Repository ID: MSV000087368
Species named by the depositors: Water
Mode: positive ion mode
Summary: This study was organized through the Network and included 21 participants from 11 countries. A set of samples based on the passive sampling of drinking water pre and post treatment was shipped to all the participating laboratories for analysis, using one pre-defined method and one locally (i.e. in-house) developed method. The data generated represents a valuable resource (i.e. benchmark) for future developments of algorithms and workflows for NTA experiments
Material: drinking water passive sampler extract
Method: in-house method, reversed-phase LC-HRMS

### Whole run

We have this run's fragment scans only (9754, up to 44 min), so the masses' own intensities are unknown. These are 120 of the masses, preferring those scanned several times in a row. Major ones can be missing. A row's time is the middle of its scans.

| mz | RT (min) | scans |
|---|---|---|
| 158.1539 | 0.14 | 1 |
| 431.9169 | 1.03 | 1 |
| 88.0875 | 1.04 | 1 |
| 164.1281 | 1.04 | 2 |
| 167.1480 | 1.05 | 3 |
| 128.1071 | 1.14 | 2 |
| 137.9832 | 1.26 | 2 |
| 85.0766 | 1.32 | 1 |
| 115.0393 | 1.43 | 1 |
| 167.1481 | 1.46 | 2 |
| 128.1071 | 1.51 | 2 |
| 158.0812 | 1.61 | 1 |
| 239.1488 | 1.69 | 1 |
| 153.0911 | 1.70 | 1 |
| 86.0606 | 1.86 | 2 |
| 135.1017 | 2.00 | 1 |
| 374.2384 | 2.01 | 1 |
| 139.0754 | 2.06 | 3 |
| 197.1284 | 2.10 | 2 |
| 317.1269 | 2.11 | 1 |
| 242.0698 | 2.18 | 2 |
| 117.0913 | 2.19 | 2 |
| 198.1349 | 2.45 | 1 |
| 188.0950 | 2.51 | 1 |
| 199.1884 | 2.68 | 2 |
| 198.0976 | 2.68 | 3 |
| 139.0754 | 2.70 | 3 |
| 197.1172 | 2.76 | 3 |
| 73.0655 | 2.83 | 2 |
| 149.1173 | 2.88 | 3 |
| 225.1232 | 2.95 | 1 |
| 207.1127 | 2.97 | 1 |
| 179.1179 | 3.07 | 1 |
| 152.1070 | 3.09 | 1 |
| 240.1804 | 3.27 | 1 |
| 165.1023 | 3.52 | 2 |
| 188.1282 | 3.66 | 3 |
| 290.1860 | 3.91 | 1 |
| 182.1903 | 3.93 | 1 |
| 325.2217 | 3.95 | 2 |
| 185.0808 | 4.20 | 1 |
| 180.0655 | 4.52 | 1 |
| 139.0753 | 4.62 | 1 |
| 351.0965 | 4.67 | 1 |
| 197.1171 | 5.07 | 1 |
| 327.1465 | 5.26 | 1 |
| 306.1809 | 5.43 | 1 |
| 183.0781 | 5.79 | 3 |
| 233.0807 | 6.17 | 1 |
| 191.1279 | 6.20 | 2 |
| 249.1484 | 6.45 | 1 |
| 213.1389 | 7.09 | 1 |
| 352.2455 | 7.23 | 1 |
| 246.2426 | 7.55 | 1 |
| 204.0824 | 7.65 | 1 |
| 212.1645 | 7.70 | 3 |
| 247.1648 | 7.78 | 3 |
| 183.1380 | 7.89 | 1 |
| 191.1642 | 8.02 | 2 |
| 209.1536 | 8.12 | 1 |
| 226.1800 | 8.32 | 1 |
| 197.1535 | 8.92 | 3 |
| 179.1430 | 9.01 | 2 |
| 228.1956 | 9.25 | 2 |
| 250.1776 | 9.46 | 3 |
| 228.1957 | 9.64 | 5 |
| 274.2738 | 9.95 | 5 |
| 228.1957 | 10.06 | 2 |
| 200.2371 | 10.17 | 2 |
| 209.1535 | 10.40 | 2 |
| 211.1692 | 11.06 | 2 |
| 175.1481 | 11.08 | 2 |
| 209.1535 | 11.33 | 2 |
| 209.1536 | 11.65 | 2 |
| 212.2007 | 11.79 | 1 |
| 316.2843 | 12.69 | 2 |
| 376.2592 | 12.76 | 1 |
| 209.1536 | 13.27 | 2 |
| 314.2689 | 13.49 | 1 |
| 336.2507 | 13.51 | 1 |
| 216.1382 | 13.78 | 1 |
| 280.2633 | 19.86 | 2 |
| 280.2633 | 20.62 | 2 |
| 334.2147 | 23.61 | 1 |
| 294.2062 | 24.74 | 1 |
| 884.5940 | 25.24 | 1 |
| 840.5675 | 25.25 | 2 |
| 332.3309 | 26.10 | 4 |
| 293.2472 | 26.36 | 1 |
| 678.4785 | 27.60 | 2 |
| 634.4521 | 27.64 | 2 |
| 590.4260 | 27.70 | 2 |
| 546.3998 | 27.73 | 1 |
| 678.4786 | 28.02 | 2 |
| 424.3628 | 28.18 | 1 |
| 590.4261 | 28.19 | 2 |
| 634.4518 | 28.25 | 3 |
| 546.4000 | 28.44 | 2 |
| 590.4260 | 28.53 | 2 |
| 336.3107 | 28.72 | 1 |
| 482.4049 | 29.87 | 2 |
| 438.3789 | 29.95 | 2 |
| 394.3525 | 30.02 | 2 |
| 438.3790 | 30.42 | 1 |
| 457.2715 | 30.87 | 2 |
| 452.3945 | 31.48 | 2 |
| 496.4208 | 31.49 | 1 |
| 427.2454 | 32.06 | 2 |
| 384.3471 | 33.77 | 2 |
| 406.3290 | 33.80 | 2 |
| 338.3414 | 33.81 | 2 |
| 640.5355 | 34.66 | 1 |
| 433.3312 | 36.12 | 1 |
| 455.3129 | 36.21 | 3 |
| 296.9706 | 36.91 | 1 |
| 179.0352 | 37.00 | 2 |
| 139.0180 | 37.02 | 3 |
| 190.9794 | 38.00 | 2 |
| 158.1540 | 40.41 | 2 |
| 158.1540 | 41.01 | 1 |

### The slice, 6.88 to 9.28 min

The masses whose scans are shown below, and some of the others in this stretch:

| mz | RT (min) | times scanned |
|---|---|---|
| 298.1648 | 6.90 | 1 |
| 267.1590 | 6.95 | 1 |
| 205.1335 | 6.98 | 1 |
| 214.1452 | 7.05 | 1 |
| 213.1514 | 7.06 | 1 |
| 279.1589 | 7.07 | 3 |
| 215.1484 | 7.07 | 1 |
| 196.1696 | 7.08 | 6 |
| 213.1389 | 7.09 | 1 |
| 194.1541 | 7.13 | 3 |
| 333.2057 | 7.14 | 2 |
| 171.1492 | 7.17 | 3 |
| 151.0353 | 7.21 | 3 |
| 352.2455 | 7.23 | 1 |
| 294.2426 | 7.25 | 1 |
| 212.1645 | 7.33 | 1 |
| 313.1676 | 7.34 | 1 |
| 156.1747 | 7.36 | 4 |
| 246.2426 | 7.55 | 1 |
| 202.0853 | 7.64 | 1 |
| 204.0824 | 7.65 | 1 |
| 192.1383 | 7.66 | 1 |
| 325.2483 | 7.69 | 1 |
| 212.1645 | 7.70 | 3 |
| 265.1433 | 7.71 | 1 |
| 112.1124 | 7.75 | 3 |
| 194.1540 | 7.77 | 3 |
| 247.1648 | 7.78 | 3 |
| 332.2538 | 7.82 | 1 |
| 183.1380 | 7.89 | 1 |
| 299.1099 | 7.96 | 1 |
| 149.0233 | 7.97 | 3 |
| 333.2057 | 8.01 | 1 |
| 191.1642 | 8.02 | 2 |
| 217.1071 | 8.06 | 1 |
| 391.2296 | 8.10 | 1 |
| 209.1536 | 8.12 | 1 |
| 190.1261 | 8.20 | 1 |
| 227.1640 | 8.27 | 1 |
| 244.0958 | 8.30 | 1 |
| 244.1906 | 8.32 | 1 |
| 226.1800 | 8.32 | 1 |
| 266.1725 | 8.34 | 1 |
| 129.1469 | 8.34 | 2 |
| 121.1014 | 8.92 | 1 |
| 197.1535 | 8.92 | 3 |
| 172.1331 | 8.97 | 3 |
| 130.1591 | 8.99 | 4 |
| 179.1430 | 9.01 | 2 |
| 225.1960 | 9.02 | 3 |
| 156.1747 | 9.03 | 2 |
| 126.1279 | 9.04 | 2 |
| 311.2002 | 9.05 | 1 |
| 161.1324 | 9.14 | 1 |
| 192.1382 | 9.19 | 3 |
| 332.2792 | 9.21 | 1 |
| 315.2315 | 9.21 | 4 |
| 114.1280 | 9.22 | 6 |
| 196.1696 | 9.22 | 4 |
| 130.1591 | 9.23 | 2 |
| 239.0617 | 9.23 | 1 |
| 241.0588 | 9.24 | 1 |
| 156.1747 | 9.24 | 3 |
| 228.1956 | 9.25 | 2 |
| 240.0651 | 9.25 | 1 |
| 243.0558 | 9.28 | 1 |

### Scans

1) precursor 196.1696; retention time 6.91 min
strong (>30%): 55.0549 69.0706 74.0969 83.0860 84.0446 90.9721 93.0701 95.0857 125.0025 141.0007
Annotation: Tentative composition C12H22NO+.
Ranked candidates for C12H21NO [M+H]+: CCCCCCCCC=CC(O)C#N (in silico) 0.10 | 1-isocyanatoundec-1-ene, CCCCCCCCCC=CN=C=O 0.08 | 4-oxododecanenitrile, CCCCCCCCC(=O)CCC#N 0.03 | other 0.79
Peak assignments: 55.0549 C4H7+ | 69.0706 C5H9+ | 74.0969 C4H12N+ | 83.0860 C6H11+ | 84.0446 C4H6NO+ | 93.0701 C7H9+ | 95.0857 C7H11+

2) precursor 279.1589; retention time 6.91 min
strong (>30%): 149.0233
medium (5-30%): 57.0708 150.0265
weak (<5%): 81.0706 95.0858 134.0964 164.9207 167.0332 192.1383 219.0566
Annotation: C16H23O4+; most likely C16H22O4 as [M+H]+. No structure assigned.
Peak assignments: 57.0708 C4H9+ | 149.0233 C8H5O3+

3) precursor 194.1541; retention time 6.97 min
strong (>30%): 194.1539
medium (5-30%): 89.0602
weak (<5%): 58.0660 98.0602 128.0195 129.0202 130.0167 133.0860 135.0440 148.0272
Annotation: By mass alone: 98.0602 C5H8NO+.

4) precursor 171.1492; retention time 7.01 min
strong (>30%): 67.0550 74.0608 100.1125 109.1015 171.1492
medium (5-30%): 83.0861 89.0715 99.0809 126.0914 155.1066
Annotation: C9H19N2O+; most likely C9H18N2O as [M+H]+. No structure assigned.
Peak assignments: 67.0550 C5H7+ | 74.0608 C3H8NO+ (C6H11N lost) | 83.0861 C6H11+ (C3H8N2O lost) | 89.0715 C3H9N2O+ (C6H10 lost) | 99.0809 C6H11O+ (C3H8N2 lost) | 100.1125 C6H14N+ (C3H5NO lost) | 109.1015 C8H13+ (CH6N2O lost) | 126.0914 C7H12NO+ (C2H7N lost) | 171.1492 C9H19N2O+ precursor

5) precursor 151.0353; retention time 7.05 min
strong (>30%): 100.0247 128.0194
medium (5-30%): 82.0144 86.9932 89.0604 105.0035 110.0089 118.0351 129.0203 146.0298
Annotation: Probably not a sample metabolite as such: magnesium adduct ion, MgC5H7N2O2+.

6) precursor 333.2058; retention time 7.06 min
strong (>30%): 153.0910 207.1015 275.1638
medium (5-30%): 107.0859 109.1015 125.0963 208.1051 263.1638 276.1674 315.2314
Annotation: Tentatively Cannabichromanon, CCCCCc1cc(O)c2c(c1)OC(C)(C)C(CCC(C)=O)C2=O or a related isomer (C20H28O4, [M+H]+). Class: Benzopyrans.
Ranked candidates for C20H28O4 [M+H]+: Cannabichromanon, CCCCCc1cc(O)c2c(c1)OC(C)(C)C(CCC(C)=O)C2=O 0.47 | other 0.53
Peak assignments: 107.0859 C8H11+ | 109.1015 C8H13+ | 125.0963 C8H13O+ | 153.0910 C9H13O2+ | 207.1015 C12H15O3+ | 263.1638 C16H23O3+ (C4H6O lost) | 275.1638 C17H23O3+ (C3H6O lost)

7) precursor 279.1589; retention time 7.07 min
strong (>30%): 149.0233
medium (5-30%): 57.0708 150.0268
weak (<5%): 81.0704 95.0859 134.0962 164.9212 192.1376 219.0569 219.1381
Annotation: C16H23O4+; most likely C16H22O4 as [M+H]+. No structure assigned. Class: Benzene and substituted derivatives.
Peak assignments: 57.0708 C4H9+ | 149.0233 C8H5O3+

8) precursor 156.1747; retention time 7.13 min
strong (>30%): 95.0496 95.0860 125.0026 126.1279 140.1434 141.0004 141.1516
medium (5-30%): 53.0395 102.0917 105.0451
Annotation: The ion is C10H22N+.
Peak assignments: 53.0395 C4H5+ | 126.1279 C8H16N+ (C2H6 lost) | 140.1434 C9H18N+ (CH4 lost)

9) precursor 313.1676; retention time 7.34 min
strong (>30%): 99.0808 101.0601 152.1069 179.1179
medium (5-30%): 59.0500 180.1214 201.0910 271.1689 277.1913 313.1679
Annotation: Neutral losses: HCl to 277.1913. By mass alone: 152.1069 C9H14NO+, 101.0601 C5H9O2+, 99.0808 C6H11O+. Candidate ion formulas, none certain: C15H26N2O3P+ 0.17; C16H26ClN2O2+ 0.09.

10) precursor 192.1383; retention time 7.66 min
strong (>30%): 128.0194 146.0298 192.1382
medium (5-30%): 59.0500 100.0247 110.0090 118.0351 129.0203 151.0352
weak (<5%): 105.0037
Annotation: Tentative composition C12H18NO+. This ion alone may not settle the call. Some main peaks are unassigned, so the spectrum may be mixed.

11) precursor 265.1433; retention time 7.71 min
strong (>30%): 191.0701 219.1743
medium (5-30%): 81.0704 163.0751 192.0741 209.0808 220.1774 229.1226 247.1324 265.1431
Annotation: C15H21O4+; most likely C15H20O4 as [M+H]+. No structure assigned. Some main peaks are unassigned, so the spectrum may be mixed.

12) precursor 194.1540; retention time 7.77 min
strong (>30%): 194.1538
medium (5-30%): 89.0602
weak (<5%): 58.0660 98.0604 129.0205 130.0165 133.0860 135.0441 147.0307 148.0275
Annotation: Tentative composition C12H20NO+. This spectrum alone may not be enough to confirm it.

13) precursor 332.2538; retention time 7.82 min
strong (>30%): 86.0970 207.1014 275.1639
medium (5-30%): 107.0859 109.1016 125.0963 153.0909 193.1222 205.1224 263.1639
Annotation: By mass alone: 125.0963 C8H13O+, 109.1016 C8H13+, 107.0859 C8H11+.

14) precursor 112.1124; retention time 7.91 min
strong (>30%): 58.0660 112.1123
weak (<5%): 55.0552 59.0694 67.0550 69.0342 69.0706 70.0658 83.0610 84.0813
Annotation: Tentative composition C7H14N+. This spectrum alone may not be enough to confirm it.
Ranked candidates for C7H14N [M]+: 1,1-dimethyl-3,6-dihydro-2H-pyridin-1-ium, C[N+]1(C)CC=CCC1 0.18 | other 0.82
Peak assignments: 58.0660 C3H8N+ (C4H6 lost) | 112.1123 C7H14N+ precursor

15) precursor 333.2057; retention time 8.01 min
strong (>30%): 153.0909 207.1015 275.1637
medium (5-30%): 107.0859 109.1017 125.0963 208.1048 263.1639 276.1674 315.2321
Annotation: Tentatively Cannabichromanon, CCCCCc1cc(O)c2c(c1)OC(C)(C)C(CCC(C)=O)C2=O or a related isomer (C20H28O4, [M+H]+). Class: Benzopyrans.
Ranked candidates for C20H28O4 [M+H]+: Cannabichromanon, CCCCCc1cc(O)c2c(c1)OC(C)(C)C(CCC(C)=O)C2=O 0.47 | other 0.53
Peak assignments: 107.0859 C8H11+ | 109.1017 C8H13+ | 125.0963 C8H13O+ | 153.0909 C9H13O2+ | 207.1015 C12H15O3+ | 263.1639 C16H23O3+ (C4H6O lost) | 275.1637 C17H23O3+ (C3H6O lost)

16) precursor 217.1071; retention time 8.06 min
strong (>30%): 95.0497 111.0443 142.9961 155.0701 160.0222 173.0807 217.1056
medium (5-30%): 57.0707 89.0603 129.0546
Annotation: By mass alone: 173.0807 C8H13O4+, 155.0701 C8H11O3+, 129.0546 C6H9O3+, 111.0443 C6H7O2+.

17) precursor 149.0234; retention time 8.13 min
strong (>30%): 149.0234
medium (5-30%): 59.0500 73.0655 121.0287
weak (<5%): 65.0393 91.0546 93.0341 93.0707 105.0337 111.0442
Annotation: The ion is C8H5O3+. Possibly formed in the source.

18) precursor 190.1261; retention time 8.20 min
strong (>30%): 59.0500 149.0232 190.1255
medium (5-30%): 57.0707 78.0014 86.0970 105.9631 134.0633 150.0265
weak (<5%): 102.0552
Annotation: Tentative composition C9H20NOS+. This spectrum alone may not be enough to confirm it.
Peak assignments: 57.0707 C4H9+ | 59.0500 C3H7O+ | 78.0014 CH4NOS+ | 86.0970 C5H12N+ | 134.0633 C5H12NOS+ (C4H8 lost) | 190.1255 C9H20NOS+ precursor

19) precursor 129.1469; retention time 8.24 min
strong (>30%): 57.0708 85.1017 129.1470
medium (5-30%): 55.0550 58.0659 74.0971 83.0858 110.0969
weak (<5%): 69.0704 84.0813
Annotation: No confident match or formula.

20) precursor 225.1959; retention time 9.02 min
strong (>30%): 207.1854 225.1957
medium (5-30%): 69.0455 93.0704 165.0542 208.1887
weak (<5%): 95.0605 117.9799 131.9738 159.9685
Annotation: C13H25N2O+; most likely C13H24N2O as [M+H]+. No structure assigned.
Ranked candidates for C13H24N2O [M+H]+: 1-(1H-imidazol-2-yl)decan-1-ol, CCCCCCCCCC(O)c1ncc[nH]1 0.36 | 1-(1H-imidazol-2-yl)decan-2-ol, CCCCCCCCC(O)Cc1ncc[nH]1 0.12 | CCCCCCCCCC(O)c1cnc[nH]1 (in silico) 0.04 | other 0.48
Peak assignments: 69.0455 C3H5N2+ | 93.0704 C7H9+ | 207.1854 C13H23N2+ (H2O lost) | 225.1957 C13H25N2O+ precursor

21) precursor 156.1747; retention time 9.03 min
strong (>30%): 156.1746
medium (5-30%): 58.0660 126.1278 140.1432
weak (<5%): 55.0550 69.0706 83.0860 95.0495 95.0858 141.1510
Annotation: The ion is C10H22N+.
Ranked candidates for C10H22N [M]+: 1,1,4,4-tetramethylazepan-1-ium, CC1(C)CCC[N+](C)(C)CC1 0.10 | 1,1,2,2,3,3-hexamethylpyrrolidin-1-ium, CC1(C)CC[N+](C)(C)C1(C)C 0.04 | other 0.86
Peak assignments: 55.0550 C4H7+ | 58.0660 C3H8N+ (C7H14 lost) | 69.0706 C5H9+ (C5H13N lost) | 83.0860 C6H11+ (C4H11N lost) | 126.1278 C8H16N+ (C2H6 lost) | 140.1432 C9H18N+ (CH4 lost) | 156.1746 C10H22N+ precursor

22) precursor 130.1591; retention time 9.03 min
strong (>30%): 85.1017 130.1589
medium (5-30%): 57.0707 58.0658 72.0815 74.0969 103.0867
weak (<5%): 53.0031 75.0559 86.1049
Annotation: The ion is C8H20N+. Class: Organonitrogen compounds.
Peak assignments: 57.0707 C4H9+ (C4H11N lost) | 58.0658 C3H8N+ (C5H12 lost) | 72.0815 C4H10N+ (C4H10 lost) | 74.0969 C4H12N+ (C4H8 lost) | 85.1017 C6H13+ (C2H7N lost) | 130.1589 C8H20N+ precursor

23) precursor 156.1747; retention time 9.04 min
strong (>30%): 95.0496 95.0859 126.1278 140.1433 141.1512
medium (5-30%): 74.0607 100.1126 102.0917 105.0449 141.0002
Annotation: The ion is C10H22N+.
Peak assignments: 100.1126 C6H14N+ (C4H8 lost) | 126.1278 C8H16N+ (C2H6 lost) | 140.1433 C9H18N+ (CH4 lost)

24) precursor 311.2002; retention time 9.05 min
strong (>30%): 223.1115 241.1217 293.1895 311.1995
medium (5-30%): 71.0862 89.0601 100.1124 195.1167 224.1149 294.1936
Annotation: The ion is C21H27O2+. Class: Benzopyrans.
Peak assignments: 71.0862 C5H11+ | 195.1167 C15H15+ | 223.1115 C16H15O+ (C5H12O lost) | 241.1217 C16H17O2+ (C5H10 lost) | 293.1895 C21H25O+ (H2O lost) | 311.1995 C21H27O2+ precursor

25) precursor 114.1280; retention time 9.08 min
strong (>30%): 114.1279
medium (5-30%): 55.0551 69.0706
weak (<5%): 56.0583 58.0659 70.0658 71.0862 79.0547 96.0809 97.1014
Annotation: C7H16N+; most likely C7H15N as [M+H]+. No structure assigned.
Ranked candidates for C7H15N [M+H]+: Azocane, C1CCCNCCC1 0.10 | 2,6-Dimethylpiperidine, CC1CCCC(C)N1 0.04 | hept-6-en-1-amine, C=CCCCCCN 0.03 | N-ethenyl-3-methylbutan-1-amine, C=CNCCC(C)C 0.03 | other 0.80
Peak assignments: 55.0551 C4H7+ (C3H9N lost) | 58.0659 C3H8N+ (C4H8 lost) | 69.0706 C5H9+ (C2H7N lost) | 70.0658 C4H8N+ (C3H8 lost) | 71.0862 C5H11+ (C2H5N lost) | 97.1014 C7H13+ (NH3 lost) | 114.1279 C7H16N+ precursor

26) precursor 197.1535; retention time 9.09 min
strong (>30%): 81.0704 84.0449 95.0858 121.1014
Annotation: The ion is C12H21O2+.
Peak assignments: 81.0704 C6H9+ | 95.0858 C7H11+ | 121.1014 C9H13+ (C3H8O2 lost)

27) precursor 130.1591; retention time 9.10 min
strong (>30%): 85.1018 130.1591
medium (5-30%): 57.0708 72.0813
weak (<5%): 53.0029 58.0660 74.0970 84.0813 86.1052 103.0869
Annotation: The ion is C8H20N+. Class: Organonitrogen compounds.
Peak assignments: 57.0708 C4H9+ (C4H11N lost) | 58.0660 C3H8N+ (C5H12 lost) | 72.0813 C4H10N+ (C4H10 lost) | 74.0970 C4H12N+ (C4H8 lost) | 85.1018 C6H13+ (C2H7N lost) | 130.1591 C8H20N+ precursor

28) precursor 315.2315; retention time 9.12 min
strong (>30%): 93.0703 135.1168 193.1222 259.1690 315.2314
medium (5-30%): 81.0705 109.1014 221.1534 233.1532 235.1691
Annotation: C21H31O2+; most likely C21H30O2 as [M+H]+. No structure assigned.
Ranked candidates for C21H30O2 [M+H]+: delta9-Tetrahydrocannabinol, CCCCCc1cc(O)c2c(c1)OC(C)(C)C1CCC(C)=CC21 0.21 | Cannabidiol, C=C(C)C1CCC(C)=CC1c1c(O)cc(CCCCC)cc1O 0.19 | Isotetrahydrocannabinol, C=C(C)C1CCC2(C)CC1c1c(O)cc(CCCCC)cc1O2 0.04 | C=C(C)C1CCC=C(C)C1c1c(O)cc(CCCCC)cc1O 0.04 | CC=CC1CCC(C)=CC1c1c(O)cc(CCCCC)cc1O 0.04 | other 0.48
Peak assignments: 81.0705 C6H9+ | 93.0703 C7H9+ | 109.1014 C8H13+ | 135.1168 C10H15+ | 193.1222 C12H17O2+ | 221.1534 C14H21O2+ (C7H10 lost) | 233.1532 C15H21O2+ (C6H10 lost) | 235.1691 C15H23O2+ (C6H8 lost) | 259.1690 C17H23O2+ (C4H8 lost) | 315.2314 C21H31O2+ precursor

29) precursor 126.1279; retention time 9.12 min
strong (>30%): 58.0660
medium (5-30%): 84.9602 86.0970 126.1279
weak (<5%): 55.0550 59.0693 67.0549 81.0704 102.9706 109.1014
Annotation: The ion is C8H16N+. Possibly formed in the source.
Peak assignments: 58.0660 C3H8N+ (C5H8 lost) | 86.0970 C5H12N+ (C3H4 lost) | 126.1279 C8H16N+ precursor

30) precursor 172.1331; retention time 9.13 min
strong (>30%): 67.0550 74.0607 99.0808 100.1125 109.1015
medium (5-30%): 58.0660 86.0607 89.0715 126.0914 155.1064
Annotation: The ion is C9H18NO2+.
Peak assignments: 67.0550 C5H7+ | 99.0808 C6H11O+ (C3H7NO lost) | 109.1015 C8H13+ (CH5NO2 lost) | 155.1064 C9H15O2+ (NH3 lost)

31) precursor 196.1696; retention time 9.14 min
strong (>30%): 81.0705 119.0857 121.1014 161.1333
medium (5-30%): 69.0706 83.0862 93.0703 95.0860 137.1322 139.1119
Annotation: The ion is C12H22NO+.
Peak assignments: 69.0706 C5H9+ | 81.0705 C6H9+ | 83.0862 C6H11+ | 93.0703 C7H9+ | 95.0860 C7H11+ | 119.0857 C9H11+ | 121.1014 C9H13+ (C3H9NO lost) | 137.1322 C10H17+ (C2H5NO lost) | 139.1119 C9H15O+ (C3H7N lost) | 161.1333 C12H17+ (H2O + NH3 lost)

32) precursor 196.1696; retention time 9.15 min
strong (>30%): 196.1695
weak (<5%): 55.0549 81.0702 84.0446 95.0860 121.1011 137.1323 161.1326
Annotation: The ion is C12H22NO+.
Peak assignments: 55.0549 C4H7+ | 81.0702 C6H9+ | 84.0446 C4H6NO+ | 95.0860 C7H11+ | 121.1011 C9H13+ (C3H9NO lost) | 137.1323 C10H17+ (C2H5NO lost) | 161.1326 C12H17+ (H2O + NH3 lost) | 196.1695 C12H22NO+ precursor

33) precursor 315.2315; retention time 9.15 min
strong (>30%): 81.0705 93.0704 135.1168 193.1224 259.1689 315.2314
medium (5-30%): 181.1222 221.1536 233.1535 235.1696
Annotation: C21H31O2+; most likely C21H30O2 as [M+H]+. No structure assigned.
Ranked candidates for C21H30O2 [M+H]+: delta9-Tetrahydrocannabinol, CCCCCc1cc(O)c2c(c1)OC(C)(C)C1CCC(C)=CC21 0.21 | Cannabidiol, C=C(C)C1CCC(C)=CC1c1c(O)cc(CCCCC)cc1O 0.19 | Isotetrahydrocannabinol, C=C(C)C1CCC2(C)CC1c1c(O)cc(CCCCC)cc1O2 0.04 | C=C(C)C1CCC=C(C)C1c1c(O)cc(CCCCC)cc1O 0.04 | CC=CC1CCC(C)=CC1c1c(O)cc(CCCCC)cc1O 0.04 | other 0.48
Peak assignments: 81.0705 C6H9+ | 93.0704 C7H9+ | 135.1168 C10H15+ | 181.1222 C11H17O2+ | 193.1224 C12H17O2+ | 221.1536 C14H21O2+ (C7H10 lost) | 233.1535 C15H21O2+ (C6H10 lost) | 235.1696 C15H23O2+ (C6H8 lost) | 259.1689 C17H23O2+ (C4H8 lost) | 315.2314 C21H31O2+ precursor

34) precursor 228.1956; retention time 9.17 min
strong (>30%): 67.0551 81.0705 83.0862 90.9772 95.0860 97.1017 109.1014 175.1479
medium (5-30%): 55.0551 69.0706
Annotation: The ion is C13H26NO2+.
Peak assignments: 55.0551 C4H7+ | 67.0551 C5H7+ | 69.0706 C5H9+ | 81.0705 C6H9+ | 83.0862 C6H11+ | 95.0860 C7H11+ | 97.1017 C7H13+ | 109.1014 C8H13+ | 175.1479 C13H19+ (2 H2O + NH3 lost)

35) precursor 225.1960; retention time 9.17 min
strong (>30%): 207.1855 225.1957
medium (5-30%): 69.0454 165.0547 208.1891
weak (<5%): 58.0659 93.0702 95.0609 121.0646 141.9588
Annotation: C13H25N2O+; most likely C13H24N2O as [M+H]+. No structure assigned.
Ranked candidates for C13H24N2O [M+H]+: 1-(1H-imidazol-2-yl)decan-1-ol, CCCCCCCCCC(O)c1ncc[nH]1 0.36 | 1-(1H-imidazol-2-yl)decan-2-ol, CCCCCCCCC(O)Cc1ncc[nH]1 0.12 | CCCCCCCCCC(O)c1cnc[nH]1 (in silico) 0.04 | other 0.48
Peak assignments: 69.0454 C3H5N2+ | 93.0702 C7H9+ | 95.0609 C5H7N2+ | 207.1855 C13H23N2+ (H2O lost) | 225.1957 C13H25N2O+ precursor

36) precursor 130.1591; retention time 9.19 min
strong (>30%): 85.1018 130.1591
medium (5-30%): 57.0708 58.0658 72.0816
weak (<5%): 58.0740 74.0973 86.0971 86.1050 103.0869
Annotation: The ion is C8H20N+. Class: Organonitrogen compounds.
Peak assignments: 57.0708 C4H9+ (C4H11N lost) | 58.0658 C3H8N+ (C5H12 lost) | 72.0816 C4H10N+ (C4H10 lost) | 74.0973 C4H12N+ (C4H8 lost) | 85.1018 C6H13+ (C2H7N lost) | 86.0971 C5H12N+ (C3H8 lost) | 130.1591 C8H20N+ precursor

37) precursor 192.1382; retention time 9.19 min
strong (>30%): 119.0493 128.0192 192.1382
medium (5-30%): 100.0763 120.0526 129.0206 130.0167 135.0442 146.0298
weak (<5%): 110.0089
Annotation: The ion is C12H18NO+. Class: Benzene and substituted derivatives.
Peak assignments: 100.0763 C5H10NO+ (C7H8 lost) | 119.0493 C8H7O+ (C4H11N lost) | 192.1382 C12H18NO+ precursor

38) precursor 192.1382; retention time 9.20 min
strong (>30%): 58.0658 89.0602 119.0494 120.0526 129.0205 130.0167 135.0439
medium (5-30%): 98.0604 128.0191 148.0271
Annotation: The ion is C12H18NO+. This scan alone may not settle the call. Some main peaks are unassigned, so the spectrum may be mixed.

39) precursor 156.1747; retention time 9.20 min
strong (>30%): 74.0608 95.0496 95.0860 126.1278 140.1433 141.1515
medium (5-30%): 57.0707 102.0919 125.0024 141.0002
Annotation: The ion is C10H22N+.
Peak assignments: 57.0707 C4H9+ (C6H13N lost) | 126.1278 C8H16N+ (C2H6 lost) | 140.1433 C9H18N+ (CH4 lost)

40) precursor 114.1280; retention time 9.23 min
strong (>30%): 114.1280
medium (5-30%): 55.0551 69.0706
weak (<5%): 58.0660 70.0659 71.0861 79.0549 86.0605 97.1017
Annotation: C7H16N+; most likely C7H15N as [M+H]+. No structure assigned.
Ranked candidates for C7H15N [M+H]+: Azocane, C1CCCNCCC1 0.10 | 2,6-Dimethylpiperidine, CC1CCCC(C)N1 0.04 | hept-6-en-1-amine, C=CCCCCCN 0.03 | N-ethenyl-3-methylbutan-1-amine, C=CNCCC(C)C 0.03 | other 0.80
Peak assignments: 55.0551 C4H7+ (C3H9N lost) | 58.0660 C3H8N+ (C4H8 lost) | 69.0706 C5H9+ (C2H7N lost) | 70.0659 C4H8N+ (C3H8 lost) | 71.0861 C5H11+ (C2H5N lost) | 97.1017 C7H13+ (NH3 lost) | 114.1280 C7H16N+ precursor

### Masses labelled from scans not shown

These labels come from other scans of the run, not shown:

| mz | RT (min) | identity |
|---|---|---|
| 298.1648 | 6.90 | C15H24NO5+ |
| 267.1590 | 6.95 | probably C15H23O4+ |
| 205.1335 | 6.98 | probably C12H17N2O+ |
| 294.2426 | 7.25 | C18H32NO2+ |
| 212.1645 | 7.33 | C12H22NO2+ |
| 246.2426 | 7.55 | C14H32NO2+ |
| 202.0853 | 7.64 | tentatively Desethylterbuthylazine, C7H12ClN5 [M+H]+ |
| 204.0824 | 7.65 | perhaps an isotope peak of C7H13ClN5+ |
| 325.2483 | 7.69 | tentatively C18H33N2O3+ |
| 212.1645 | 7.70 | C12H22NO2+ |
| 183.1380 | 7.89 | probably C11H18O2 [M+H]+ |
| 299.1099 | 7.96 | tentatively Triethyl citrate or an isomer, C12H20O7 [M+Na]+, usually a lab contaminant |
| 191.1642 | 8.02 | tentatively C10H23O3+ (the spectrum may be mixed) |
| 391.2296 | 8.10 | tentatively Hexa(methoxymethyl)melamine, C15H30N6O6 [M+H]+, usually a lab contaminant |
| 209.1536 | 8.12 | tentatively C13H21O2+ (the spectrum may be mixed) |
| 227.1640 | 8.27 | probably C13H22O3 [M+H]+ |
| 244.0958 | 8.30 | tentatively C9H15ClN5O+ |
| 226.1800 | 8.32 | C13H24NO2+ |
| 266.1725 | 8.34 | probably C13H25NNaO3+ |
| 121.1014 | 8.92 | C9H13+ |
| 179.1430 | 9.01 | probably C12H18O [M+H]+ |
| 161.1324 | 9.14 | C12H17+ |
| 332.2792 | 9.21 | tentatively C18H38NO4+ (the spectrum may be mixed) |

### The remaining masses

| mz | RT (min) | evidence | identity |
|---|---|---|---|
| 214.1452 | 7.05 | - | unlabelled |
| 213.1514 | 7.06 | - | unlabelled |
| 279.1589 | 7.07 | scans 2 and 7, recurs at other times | probably C16H22O4 [M+H]+ (perhaps background, or a peak's tail) |
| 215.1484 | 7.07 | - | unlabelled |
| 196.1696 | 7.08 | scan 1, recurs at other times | tentatively C12H22NO+ (perhaps background, or a peak's tail) |
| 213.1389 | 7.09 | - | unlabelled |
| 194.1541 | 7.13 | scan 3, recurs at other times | unlabelled (perhaps background, or a peak's tail) |
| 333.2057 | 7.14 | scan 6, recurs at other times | tentatively Cannabichromanon or an isomer, C20H28O4 [M+H]+ (perhaps background, or a peak's tail) |
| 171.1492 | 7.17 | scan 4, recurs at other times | probably C9H18N2O [M+H]+ (perhaps background, or a peak's tail) |
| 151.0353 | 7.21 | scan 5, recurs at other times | probably a magnesium adduct ion (perhaps background, or a peak's tail) |
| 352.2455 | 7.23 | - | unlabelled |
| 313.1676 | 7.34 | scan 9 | unlabelled |
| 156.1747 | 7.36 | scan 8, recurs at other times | C10H22N+ (perhaps background, or a peak's tail) |
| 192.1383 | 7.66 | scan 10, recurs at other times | tentatively C12H18NO+ (the spectrum may be mixed) (perhaps background, or a peak's tail) |
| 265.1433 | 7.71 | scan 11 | probably C15H20O4 [M+H]+ (the spectrum may be mixed) |
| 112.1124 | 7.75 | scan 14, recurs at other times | tentatively C7H14N+ (perhaps background, or a peak's tail) |
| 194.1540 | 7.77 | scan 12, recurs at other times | tentatively C12H20NO+ (perhaps background, or a peak's tail) |
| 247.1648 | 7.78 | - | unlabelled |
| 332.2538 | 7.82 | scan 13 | unlabelled |
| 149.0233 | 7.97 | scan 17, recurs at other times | probably C8H5O3+ (perhaps background, or a peak's tail) |
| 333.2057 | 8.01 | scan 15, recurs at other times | tentatively Cannabichromanon or an isomer, C20H28O4 [M+H]+ (perhaps background, or a peak's tail) |
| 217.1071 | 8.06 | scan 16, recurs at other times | unlabelled (perhaps background, or a peak's tail) |
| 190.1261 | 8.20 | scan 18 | tentatively C9H20NOS+ |
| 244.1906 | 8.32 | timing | probably [M+NH4]+ of the molecule that gives 227.1640 (C13H22O3) |
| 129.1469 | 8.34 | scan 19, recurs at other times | unlabelled (perhaps background, or a peak's tail) |
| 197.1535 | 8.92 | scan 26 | C12H21O2+ |
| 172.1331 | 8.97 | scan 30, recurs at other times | C9H18NO2+ (perhaps background, or a peak's tail) |
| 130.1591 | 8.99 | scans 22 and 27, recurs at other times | C8H20N+ (perhaps background, or a peak's tail) |
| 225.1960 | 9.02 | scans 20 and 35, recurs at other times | probably C13H24N2O [M+H]+ (perhaps background, or a peak's tail) |
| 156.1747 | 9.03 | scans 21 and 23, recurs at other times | C10H22N+ (perhaps background, or a peak's tail) |
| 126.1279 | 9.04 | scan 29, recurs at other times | probably C8H16N+ (perhaps background, or a peak's tail) |
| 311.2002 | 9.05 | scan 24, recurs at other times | C21H27O2+ (perhaps background, or a peak's tail) |
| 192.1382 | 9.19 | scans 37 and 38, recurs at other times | C12H18NO+ (perhaps background, or a peak's tail) |
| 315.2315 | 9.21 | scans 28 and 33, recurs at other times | probably C21H30O2 [M+H]+ (perhaps background, or a peak's tail) |
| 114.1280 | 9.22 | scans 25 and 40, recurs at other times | probably C7H15N [M+H]+ (perhaps background, or a peak's tail) |
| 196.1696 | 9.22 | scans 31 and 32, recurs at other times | C12H22NO+ (perhaps background, or a peak's tail) |
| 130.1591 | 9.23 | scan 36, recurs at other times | C8H20N+ (perhaps background, or a peak's tail) |
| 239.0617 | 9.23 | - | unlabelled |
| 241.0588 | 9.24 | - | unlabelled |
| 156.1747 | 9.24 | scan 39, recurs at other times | C10H22N+ (perhaps background, or a peak's tail) |
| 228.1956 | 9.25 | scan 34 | C13H26NO2+ |
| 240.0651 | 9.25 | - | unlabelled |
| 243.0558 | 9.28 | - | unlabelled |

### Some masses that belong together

- At 8.27 min, 2 masses probably come from one molecule, C13H22O3: 227.1640 [M+H]+ and 244.1906 [M+NH4]+.